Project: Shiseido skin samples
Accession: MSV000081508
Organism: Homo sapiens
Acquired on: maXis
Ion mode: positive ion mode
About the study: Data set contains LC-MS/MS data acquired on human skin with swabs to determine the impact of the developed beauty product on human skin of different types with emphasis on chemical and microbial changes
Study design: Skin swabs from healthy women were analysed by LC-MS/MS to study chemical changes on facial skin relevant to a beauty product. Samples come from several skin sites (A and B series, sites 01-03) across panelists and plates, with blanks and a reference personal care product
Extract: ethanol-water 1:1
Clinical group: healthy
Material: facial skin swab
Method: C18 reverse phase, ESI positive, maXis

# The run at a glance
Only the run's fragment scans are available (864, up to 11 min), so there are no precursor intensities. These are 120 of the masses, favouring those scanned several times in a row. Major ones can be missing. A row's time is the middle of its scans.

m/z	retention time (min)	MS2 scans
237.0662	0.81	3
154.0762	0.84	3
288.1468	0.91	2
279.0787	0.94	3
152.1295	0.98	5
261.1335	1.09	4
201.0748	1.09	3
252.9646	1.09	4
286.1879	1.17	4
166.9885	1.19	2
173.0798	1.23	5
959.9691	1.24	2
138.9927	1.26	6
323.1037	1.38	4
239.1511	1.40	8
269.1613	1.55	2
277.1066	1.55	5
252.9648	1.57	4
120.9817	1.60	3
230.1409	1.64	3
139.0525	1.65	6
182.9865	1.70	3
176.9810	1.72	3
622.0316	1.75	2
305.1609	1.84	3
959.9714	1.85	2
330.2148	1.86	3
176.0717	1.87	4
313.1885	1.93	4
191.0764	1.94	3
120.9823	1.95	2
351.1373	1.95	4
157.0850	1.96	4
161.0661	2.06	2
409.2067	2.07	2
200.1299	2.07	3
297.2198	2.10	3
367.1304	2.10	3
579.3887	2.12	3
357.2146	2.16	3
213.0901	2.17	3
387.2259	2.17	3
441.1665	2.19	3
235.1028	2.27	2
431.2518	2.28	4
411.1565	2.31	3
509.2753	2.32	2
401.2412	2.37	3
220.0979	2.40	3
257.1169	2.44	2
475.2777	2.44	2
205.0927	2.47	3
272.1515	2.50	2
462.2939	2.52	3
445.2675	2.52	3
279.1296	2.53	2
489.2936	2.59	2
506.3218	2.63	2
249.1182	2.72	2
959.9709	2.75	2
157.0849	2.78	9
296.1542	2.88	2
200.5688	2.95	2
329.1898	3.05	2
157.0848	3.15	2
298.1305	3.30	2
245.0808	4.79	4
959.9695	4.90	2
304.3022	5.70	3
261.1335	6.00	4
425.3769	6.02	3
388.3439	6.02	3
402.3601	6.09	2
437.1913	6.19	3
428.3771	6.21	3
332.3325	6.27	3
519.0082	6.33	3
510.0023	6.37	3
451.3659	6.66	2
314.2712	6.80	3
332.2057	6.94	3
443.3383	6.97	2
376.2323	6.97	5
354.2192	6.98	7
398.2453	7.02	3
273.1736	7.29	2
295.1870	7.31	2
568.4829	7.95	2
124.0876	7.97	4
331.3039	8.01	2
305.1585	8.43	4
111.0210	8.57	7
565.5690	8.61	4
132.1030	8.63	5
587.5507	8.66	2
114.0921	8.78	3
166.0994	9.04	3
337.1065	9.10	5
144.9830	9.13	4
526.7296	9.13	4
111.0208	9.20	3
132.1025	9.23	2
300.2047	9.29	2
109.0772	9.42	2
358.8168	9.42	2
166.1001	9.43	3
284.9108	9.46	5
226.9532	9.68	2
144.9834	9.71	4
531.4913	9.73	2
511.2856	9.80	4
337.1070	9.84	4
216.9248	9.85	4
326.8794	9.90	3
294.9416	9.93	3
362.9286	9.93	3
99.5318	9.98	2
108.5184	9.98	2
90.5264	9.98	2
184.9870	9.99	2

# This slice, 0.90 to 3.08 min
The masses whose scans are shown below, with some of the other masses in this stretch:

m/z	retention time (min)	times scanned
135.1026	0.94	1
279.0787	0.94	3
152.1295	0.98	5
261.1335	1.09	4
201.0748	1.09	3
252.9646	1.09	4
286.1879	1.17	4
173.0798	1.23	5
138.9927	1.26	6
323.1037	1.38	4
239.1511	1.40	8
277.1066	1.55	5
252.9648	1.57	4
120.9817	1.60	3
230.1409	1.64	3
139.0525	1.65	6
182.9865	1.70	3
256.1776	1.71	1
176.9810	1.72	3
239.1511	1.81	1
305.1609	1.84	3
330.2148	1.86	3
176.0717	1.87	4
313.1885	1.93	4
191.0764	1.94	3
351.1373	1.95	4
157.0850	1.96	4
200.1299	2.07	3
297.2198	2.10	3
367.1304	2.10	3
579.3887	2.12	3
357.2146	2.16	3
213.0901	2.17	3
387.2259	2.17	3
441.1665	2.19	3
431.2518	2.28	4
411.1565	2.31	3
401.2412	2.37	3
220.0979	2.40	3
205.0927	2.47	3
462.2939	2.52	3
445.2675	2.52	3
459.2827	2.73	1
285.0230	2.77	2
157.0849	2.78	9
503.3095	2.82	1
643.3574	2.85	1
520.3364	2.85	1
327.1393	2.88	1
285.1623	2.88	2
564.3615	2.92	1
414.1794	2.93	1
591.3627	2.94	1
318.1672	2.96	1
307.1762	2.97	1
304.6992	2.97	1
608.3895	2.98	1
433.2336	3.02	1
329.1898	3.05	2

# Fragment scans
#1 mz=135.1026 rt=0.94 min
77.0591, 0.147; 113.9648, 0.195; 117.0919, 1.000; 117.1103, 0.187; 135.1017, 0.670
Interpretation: Ion C6H15O3+, likely [M+H]+ of C6H14O3; structure open. Class: Organooxygen compounds.
Peak formulas, by exact mass:
  77.0591 = C3H9O2+ loss of C3H6O
  117.0919 = C6H13O2+ loss of H2O
  135.1017 = C6H15O3+ (precursor)

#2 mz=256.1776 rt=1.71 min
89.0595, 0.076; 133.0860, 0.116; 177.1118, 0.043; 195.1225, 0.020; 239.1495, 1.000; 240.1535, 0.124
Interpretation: C10H22O6, seen as [M+NH4]+; assigned to pentaethylene glycol, OCCOCCOCCOCCOCCO.
Chance of each structure for C10H22O6 [M+NH4]+:
  pentaethylene glycol, OCCOCCOCCOCCOCCO (91%)
  something else (9%)
Peak formulas, by exact mass:
  89.0595 = C4H9O2+ (piece *CCOCCO)
  133.0860 = C6H13O3+ (piece *CCOCCOCCO)
  177.1118 = C8H17O4+ (piece *CCOCCOCCOCCO)
  239.1495 = C10H23O6+ loss of NH3

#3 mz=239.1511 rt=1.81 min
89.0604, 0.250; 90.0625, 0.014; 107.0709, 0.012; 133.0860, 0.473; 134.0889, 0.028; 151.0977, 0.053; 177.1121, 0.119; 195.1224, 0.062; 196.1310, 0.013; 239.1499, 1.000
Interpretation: C10H22O6, seen as [M+H]+; assigned to pentaethylene glycol, OCCOCCOCCOCCOCCO. Class: Organooxygen compounds.
Chance of each structure for C10H22O6 [M+H]+:
  pentaethylene glycol, OCCOCCOCCOCCOCCO (93%)
  something else (7%)
Peak formulas, by exact mass:
  89.0604 = C4H9O2+ (piece *CCOCCO)
  133.0860 = C6H13O3+ (piece *CCOCCOCCO)
  151.0977 = C6H15O4+ (piece *OCCOCCOCCO)
  177.1121 = C8H17O4+ (piece *CCOCCOCCOCCO)
  195.1224 = C8H19O5+ loss of C2H4O
  239.1499 = C10H23O6+ (precursor)

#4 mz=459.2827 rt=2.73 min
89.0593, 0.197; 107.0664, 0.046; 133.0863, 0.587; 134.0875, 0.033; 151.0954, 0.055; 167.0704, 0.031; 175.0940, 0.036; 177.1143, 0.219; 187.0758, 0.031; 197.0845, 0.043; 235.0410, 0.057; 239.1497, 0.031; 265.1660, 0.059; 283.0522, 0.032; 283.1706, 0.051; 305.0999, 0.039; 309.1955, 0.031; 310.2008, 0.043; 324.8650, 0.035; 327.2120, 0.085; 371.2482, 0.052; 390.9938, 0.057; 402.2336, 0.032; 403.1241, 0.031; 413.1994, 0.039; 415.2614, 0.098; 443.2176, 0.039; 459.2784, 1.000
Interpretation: Likely decaethylene glycol, OCCOCCOCCOCCOCCOCCOCCOCCOCCOCCO (C20H42O11, [M+H]+). Class: Organooxygen compounds.
Chance of each structure for C20H42O11 [M+H]+:
  decaethylene glycol, OCCOCCOCCOCCOCCOCCOCCOCCOCCOCCO (82%)
  something else (18%)
Peak formulas, by exact mass:
  89.0593 = C4H9O2+ (piece *CCOCCO)
  133.0863 = C6H13O3+ (piece *CCOCCOCCO)
  151.0954 = C6H15O4+ (piece *OCCOCCOCCO)
  167.0704 = C9H11O3+
  177.1143 = C8H17O4+ (piece *CCOCCOCCOCCO)
  187.0758 = C12H11O2+
  239.1497 = C10H23O6+ (piece *OCCOCCOCCOCCOCCO)
  265.1660 = C12H25O6+ (piece *CCOCCOCCOCCOCCOCCO)
  459.2784 = C20H43O11+ (precursor)

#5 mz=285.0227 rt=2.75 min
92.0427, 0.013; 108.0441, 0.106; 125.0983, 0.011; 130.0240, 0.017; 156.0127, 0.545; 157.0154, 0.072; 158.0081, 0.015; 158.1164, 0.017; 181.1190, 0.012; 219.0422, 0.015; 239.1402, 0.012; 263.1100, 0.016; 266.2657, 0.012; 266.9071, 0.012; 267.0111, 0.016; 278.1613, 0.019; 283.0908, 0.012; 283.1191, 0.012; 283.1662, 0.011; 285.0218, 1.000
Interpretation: Likely Sulfachloropyridazine, Nc1ccc(S(=O)(=O)Nc2ccc(Cl)nn2)cc1 (C10H9ClN4O2S, [M+H]+). Class: Benzene and substituted derivatives. A better scan would help confirm this.
Chance of each structure for C10H9ClN4O2S [M+H]+:
  Sulfachloropyridazine, Nc1ccc(S(=O)(=O)Nc2ccc(Cl)nn2)cc1 (76%)
  Sulfaclozine, Nc1ccc(S(=O)(=O)Nc2cncc(Cl)n2)cc1 (10%)
  something else (14%)
Peak formulas, by exact mass:
  108.0441 = C6H6NO+
  156.0127 = C6H6NO2S+ (piece *S(=O)(=O)c1ccc(N)cc1)
  285.0218 = C10H10ClN4O2S+ (precursor)

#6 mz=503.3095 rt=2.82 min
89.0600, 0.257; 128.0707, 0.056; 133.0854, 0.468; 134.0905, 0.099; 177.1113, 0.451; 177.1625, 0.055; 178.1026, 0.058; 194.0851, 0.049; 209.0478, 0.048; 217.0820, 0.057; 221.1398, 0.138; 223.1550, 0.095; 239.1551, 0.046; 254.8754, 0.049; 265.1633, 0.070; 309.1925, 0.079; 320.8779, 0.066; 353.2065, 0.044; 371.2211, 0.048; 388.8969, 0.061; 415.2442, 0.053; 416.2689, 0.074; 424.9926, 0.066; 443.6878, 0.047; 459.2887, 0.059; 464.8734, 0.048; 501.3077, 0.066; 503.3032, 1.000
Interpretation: Likely undecaethylene glycol, OCCOCCOCCOCCOCCOCCOCCOCCOCCOCCOCCO (C22H46O12, [M+H]+). Class: Organooxygen compounds.
Chance of each structure for C22H46O12 [M+H]+:
  undecaethylene glycol, OCCOCCOCCOCCOCCOCCOCCOCCOCCOCCOCCO (83%)
  something else (17%)
Peak formulas, by exact mass:
  89.0600 = C4H9O2+ (piece *CCOCCO)
  133.0854 = C6H13O3+ (piece *CCOCCOCCO)
  177.1113 = C8H17O4+ (piece *CCOCCOCCOCCO)
  177.1625 = C13H21+
  221.1398 = C10H21O5+ (piece *CCOCCOCCOCCOCCO)
  223.1550 = C10H23O5+ (piece *CCOCCOCCOCCOCCO)
  265.1633 = C12H25O6+ (piece *CCOCCOCCOCCOCCOCCO)
  309.1925 = C14H29O7+ (piece *CCOCCOCCOCCOCCOCCOCCO)
  503.3032 = C22H47O12+ (precursor)

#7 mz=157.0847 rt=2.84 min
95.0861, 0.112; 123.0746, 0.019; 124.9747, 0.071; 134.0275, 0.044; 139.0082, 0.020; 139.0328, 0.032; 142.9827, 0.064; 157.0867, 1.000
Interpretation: Ion formula probably C8H13O3+. A better scan would help confirm this.

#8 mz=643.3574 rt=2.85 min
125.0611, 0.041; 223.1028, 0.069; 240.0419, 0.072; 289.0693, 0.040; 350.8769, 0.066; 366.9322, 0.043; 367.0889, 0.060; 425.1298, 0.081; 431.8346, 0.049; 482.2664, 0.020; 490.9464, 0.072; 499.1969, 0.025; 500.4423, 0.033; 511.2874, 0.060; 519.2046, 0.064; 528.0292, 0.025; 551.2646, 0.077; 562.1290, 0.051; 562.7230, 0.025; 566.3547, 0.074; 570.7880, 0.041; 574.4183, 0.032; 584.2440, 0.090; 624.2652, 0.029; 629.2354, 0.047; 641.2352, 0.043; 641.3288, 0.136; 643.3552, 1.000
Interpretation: Ion formula probably C27H56NaO15+. Another ion of the same compound would help confirm this.

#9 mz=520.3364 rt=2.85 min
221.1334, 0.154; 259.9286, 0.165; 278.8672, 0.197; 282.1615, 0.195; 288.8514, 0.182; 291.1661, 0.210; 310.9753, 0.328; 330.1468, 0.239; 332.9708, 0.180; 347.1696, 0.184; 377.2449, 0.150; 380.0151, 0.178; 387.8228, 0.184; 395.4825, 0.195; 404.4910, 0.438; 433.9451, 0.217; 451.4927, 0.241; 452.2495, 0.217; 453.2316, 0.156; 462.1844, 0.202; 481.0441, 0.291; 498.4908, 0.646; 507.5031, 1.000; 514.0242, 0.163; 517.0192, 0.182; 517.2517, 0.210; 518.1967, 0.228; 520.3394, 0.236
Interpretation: Ion formula probably C22H50NO12+. A better scan would help confirm this. Much of the strong signal is not assigned to this ion.

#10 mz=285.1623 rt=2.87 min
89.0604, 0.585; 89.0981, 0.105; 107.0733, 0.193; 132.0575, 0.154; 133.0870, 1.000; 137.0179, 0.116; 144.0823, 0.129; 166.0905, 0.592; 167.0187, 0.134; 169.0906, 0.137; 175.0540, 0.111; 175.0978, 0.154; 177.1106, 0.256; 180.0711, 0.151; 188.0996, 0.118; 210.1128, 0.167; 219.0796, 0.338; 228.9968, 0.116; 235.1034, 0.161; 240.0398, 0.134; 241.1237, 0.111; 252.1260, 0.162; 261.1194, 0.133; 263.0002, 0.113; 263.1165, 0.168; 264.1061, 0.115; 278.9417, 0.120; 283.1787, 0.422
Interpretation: Ion formula C17H21N2O2+; adduct and structure open. A better scan would help confirm this.

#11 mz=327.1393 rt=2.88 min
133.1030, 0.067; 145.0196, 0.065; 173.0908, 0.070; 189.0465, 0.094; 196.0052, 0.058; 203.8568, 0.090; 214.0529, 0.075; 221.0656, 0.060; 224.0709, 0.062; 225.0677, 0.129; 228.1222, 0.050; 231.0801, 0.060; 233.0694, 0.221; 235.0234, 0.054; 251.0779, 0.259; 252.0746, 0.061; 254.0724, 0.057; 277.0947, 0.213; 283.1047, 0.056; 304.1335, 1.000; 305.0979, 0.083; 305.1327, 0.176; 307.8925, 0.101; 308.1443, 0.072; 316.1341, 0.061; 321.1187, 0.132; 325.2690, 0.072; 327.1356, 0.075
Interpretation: Likely metal adduct ion.

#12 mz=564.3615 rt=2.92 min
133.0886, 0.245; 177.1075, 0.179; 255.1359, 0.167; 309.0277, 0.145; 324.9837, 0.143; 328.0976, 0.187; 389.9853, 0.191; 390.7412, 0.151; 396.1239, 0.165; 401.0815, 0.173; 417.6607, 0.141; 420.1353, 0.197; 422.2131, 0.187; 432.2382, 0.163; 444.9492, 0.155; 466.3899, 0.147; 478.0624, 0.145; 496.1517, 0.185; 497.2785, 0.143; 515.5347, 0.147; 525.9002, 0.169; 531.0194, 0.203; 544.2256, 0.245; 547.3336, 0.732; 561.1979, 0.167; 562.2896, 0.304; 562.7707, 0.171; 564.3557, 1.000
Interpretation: Ion formula C24H54NO13+; adduct and structure open. A better scan would help confirm this. Much of the strong signal is not assigned to this ion.

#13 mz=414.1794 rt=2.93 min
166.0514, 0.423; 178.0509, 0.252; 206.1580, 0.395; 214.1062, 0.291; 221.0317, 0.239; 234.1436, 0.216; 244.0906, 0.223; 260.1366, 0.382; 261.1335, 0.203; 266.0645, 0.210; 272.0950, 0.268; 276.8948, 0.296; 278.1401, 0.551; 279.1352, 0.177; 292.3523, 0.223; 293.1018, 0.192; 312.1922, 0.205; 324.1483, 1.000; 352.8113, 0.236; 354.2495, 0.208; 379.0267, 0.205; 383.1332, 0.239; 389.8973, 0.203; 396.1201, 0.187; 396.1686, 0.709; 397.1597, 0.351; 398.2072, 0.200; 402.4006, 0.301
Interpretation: C23H23F3N3O+ fits the precursor's mass; [M+H]+ of C23H22F3N3O. Structure not assigned.
Peak formulas, by exact mass:
  214.1062 = C11H14F2NO+
  221.0317 = C11H4F3N2+
  260.1366 = C12H17F3N3+
  279.1352 = C17H18F3+
  324.1483 = C19H19FN3O+ loss of C4H4F2
  383.1332 = C22H18F3N2O+ loss of CH5N
  396.1686 = C23H21F3N3+ loss of H2O

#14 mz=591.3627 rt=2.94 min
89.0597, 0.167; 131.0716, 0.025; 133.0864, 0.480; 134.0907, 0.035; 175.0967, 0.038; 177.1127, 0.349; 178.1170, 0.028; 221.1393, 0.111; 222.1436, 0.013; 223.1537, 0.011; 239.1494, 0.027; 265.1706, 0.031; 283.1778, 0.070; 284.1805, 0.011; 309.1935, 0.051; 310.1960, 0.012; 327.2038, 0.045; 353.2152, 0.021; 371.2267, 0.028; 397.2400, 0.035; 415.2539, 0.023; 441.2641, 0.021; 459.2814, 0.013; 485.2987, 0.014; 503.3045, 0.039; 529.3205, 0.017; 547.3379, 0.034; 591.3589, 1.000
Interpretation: C26H54O14, seen as [M+H]+; assigned to HO-PEG13-OH, OCCOCCOCCOCCOCCOCCOCCOCCOCCOCCOCCOCCOCCO.
Chance of each structure for C26H54O14 [M+H]+:
  HO-PEG13-OH, OCCOCCOCCOCCOCCOCCOCCOCCOCCOCCOCCOCCOCCO (91%)
  something else (9%)
Peak formulas, by exact mass:
  89.0597 = C4H9O2+ (piece *CCOCCO)
  131.0716 = C6H11O3+
  133.0864 = C6H13O3+ (piece *CCOCCOCCO)
  175.0967 = C8H15O4+
  177.1127 = C8H17O4+ (piece *CCOCCOCCOCCO)
  221.1393 = C10H21O5+ (piece *CCOCCOCCOCCOCCO)
  239.1494 = C10H23O6+ (piece *OCCOCCOCCOCCOCCO)
  283.1778 = C12H27O7+ (piece *OCCOCCOCCOCCOCCOCCO)
  309.1935 = C14H29O7+ (piece *CCOCCOCCOCCOCCOCCOCCO)
  327.2038 = C14H31O8+ (piece *OCCOCCOCCOCCOCCOCCOCCO)
  353.2152 = C16H33O8+ (piece *CCOCCOCCOCCOCCOCCOCCOCCO)
  371.2267 = C16H35O9+ (piece *OCCOCCOCCOCCOCCOCCOCCOCCO)
  397.2400 = C18H37O9+ (piece *CCOCCOCCOCCOCCOCCOCCOCCOCCO)
  415.2539 = C18H39O10+ (piece *OCCOCCOCCOCCOCCOCCOCCOCCOCCO)
  503.3045 = C22H47O12+ (piece *OCCOCCOCCOCCOCCOCCOCCOCCOCCOCCOCCO)
  547.3379 = C24H51O13+ loss of C2H4O
  591.3589 = C26H55O14+ (precursor)

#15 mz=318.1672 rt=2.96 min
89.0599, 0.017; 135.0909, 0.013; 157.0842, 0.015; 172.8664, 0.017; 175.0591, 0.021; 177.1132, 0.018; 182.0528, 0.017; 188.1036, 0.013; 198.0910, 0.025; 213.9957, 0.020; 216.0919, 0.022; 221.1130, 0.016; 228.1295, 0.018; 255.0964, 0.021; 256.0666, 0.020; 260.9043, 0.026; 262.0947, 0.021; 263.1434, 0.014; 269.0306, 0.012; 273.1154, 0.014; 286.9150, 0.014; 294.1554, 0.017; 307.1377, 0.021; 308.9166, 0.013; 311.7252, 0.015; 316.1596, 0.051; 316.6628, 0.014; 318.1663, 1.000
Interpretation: Ion formula probably C16H25NNaO4+. Another ion of the same compound would help confirm this.

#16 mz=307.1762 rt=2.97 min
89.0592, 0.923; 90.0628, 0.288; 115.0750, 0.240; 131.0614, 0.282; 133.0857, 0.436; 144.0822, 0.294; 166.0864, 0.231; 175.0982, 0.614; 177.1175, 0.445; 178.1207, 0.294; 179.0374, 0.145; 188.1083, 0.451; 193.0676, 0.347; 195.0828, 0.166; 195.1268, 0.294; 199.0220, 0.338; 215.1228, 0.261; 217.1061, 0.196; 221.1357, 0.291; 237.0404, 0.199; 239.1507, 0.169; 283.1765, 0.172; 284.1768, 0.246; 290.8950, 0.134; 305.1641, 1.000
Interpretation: Candidate ion formulas, none certain: C15H23N4O3+, score 0.08. Low-mass fragments fit 89.0592 C4H9O2+.

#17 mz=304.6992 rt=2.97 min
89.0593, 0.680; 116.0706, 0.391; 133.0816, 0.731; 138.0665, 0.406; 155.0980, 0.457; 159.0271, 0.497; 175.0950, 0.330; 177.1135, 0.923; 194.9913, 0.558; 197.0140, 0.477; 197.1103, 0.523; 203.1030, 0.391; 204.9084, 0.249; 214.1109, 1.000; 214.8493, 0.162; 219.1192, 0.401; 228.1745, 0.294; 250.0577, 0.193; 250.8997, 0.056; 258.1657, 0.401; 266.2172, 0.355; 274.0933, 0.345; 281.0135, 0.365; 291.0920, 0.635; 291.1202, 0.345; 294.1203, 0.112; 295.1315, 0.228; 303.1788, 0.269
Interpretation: Low-mass fragments fit 89.0593 C4H9O2+.

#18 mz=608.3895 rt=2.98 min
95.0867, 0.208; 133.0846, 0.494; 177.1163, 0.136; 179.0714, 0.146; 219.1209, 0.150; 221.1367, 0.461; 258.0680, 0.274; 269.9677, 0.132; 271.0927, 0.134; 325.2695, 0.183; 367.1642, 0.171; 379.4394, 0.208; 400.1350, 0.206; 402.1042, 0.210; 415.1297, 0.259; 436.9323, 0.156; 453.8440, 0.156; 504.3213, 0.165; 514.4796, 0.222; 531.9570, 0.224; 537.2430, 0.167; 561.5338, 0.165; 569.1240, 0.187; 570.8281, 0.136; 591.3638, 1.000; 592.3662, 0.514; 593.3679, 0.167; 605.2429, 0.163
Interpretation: Comes out with scan 14, and together they fit one molecule, C26H54O14, as [M+H]+ there and [M+NH4]+ here. That would make the ion C26H58NO14+.

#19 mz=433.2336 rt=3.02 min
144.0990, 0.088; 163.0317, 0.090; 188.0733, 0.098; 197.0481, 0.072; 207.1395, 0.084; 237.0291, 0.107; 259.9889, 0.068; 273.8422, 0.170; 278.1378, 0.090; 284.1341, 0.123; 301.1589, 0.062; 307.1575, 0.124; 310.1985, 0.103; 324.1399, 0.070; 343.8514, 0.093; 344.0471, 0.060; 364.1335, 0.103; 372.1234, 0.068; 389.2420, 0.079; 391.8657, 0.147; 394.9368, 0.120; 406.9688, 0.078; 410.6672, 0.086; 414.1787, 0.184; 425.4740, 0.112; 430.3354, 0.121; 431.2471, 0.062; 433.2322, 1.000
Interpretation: Ion formula C21H34N2NaO6+; adduct and structure open. Another ion of the same compound would help confirm this.

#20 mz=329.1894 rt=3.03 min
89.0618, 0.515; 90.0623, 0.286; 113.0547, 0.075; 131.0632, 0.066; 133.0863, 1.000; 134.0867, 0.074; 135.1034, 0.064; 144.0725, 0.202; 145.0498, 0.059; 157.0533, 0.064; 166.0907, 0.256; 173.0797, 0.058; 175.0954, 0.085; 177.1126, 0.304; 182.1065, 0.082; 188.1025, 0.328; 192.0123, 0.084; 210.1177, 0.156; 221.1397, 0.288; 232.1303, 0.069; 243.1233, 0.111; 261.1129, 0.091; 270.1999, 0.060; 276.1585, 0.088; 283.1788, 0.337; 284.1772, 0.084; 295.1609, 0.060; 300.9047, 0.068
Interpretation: Ion formula probably C19H25N2O3+. A better scan would help confirm this.
Peak formulas, by exact mass:
  135.1034 = C6H15O3+
  276.1585 = C16H22NO3+ loss of C3H3N
  283.1788 = C18H23N2O+ loss of CH2O2

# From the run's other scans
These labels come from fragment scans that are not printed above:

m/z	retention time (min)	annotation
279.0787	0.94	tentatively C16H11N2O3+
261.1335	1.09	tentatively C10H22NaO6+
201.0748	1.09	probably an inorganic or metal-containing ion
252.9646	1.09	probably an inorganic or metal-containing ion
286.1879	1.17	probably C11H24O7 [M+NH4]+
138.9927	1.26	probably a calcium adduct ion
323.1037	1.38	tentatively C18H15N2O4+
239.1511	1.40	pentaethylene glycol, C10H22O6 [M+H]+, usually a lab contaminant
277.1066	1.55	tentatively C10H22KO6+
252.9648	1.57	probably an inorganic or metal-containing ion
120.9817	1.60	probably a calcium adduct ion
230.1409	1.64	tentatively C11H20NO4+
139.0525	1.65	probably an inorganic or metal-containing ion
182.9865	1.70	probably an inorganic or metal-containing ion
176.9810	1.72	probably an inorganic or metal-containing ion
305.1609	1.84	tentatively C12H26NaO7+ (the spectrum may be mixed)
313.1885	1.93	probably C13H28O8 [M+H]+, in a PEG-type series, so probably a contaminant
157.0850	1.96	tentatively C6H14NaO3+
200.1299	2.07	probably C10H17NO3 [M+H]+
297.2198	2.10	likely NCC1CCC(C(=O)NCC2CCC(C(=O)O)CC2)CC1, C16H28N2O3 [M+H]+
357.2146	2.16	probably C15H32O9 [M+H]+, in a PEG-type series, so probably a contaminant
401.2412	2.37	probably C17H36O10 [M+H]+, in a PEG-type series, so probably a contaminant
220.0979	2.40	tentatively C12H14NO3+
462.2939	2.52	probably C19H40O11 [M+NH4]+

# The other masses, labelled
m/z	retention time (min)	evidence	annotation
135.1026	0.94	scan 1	probably C6H14O3 [M+H]+
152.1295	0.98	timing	probably [M+NH4]+ of the molecule that gives 135.1026 (C6H14O3)
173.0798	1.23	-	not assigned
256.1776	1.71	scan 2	pentaethylene glycol, C10H22O6 [M+NH4]+, usually a lab contaminant
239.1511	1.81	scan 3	pentaethylene glycol, C10H22O6 [M+H]+, usually a lab contaminant
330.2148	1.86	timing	probably [M+NH4]+ of the molecule that gives 313.1885 (C13H28O8), in a PEG-type series, so probably a contaminant
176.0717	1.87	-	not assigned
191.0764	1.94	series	probably a PEG-type polymer or detergent, one of a series with steps of C2H4O
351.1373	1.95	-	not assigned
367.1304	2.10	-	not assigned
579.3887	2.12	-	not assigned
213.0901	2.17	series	probably a PEG-type polymer or detergent, one of a series with steps of C2H4O
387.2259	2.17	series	probably a PEG-type polymer or detergent, one of a series with steps of C2H4O
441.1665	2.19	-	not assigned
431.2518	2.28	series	probably a PEG-type polymer or detergent, one of a series with steps of C2H4O
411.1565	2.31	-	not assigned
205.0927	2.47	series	probably a PEG-type polymer or detergent, one of a series with steps of C2H4O
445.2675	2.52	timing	probably [M+H]+ of the molecule that gives 462.2939 (C19H40O11)
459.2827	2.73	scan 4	likely decaethylene glycol, C20H42O11 [M+H]+, usually a lab contaminant
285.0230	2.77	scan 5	likely Sulfachloropyridazine, C10H9ClN4O2S [M+H]+, often an added standard
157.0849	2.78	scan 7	tentatively C8H13O3+
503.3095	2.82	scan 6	likely undecaethylene glycol, C22H46O12 [M+H]+, usually a lab contaminant
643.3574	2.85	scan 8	tentatively C27H56NaO15+
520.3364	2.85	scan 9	tentatively C22H50NO12+ (the spectrum may be mixed)
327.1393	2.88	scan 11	probably a metal adduct ion
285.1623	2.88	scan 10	probably C17H21N2O2+
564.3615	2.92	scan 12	probably C24H54NO13+ (the spectrum may be mixed)
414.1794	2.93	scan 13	probably C23H22F3N3O [M+H]+
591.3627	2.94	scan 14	HO-PEG13-OH, C26H54O14 [M+H]+, usually a lab contaminant
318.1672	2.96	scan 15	tentatively C16H25NNaO4+, in a PEG-type series, so probably a contaminant
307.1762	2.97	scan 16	not assigned
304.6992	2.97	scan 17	not assigned
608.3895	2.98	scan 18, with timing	probably [M+NH4]+ of the molecule that gives 591.3627 (HO-PEG13-OH), usually a lab contaminant
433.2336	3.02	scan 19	probably C21H34N2NaO6+
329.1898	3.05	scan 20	tentatively C19H25N2O3+

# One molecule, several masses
- At 0.94 min, 2 masses probably come from one molecule, C6H14O3: 135.1026 [M+H]+ and 152.1295 [M+NH4]+.
- At 1.93 min, 2 masses probably come from one molecule, C13H28O8, in a PEG-type series, so probably a contaminant: 313.1885 [M+H]+ and 330.2148 [M+NH4]+.
- At 2.52 min, 2 masses probably come from one molecule, C19H40O11: 462.2939 [M+NH4]+ and 445.2675 [M+H]+.
- At 2.94 min, 2 masses probably come from one molecule, HO-PEG13-OH (C26H54O14), usually a lab contaminant: 591.3627 [M+H]+ and 608.3895 [M+NH4]+.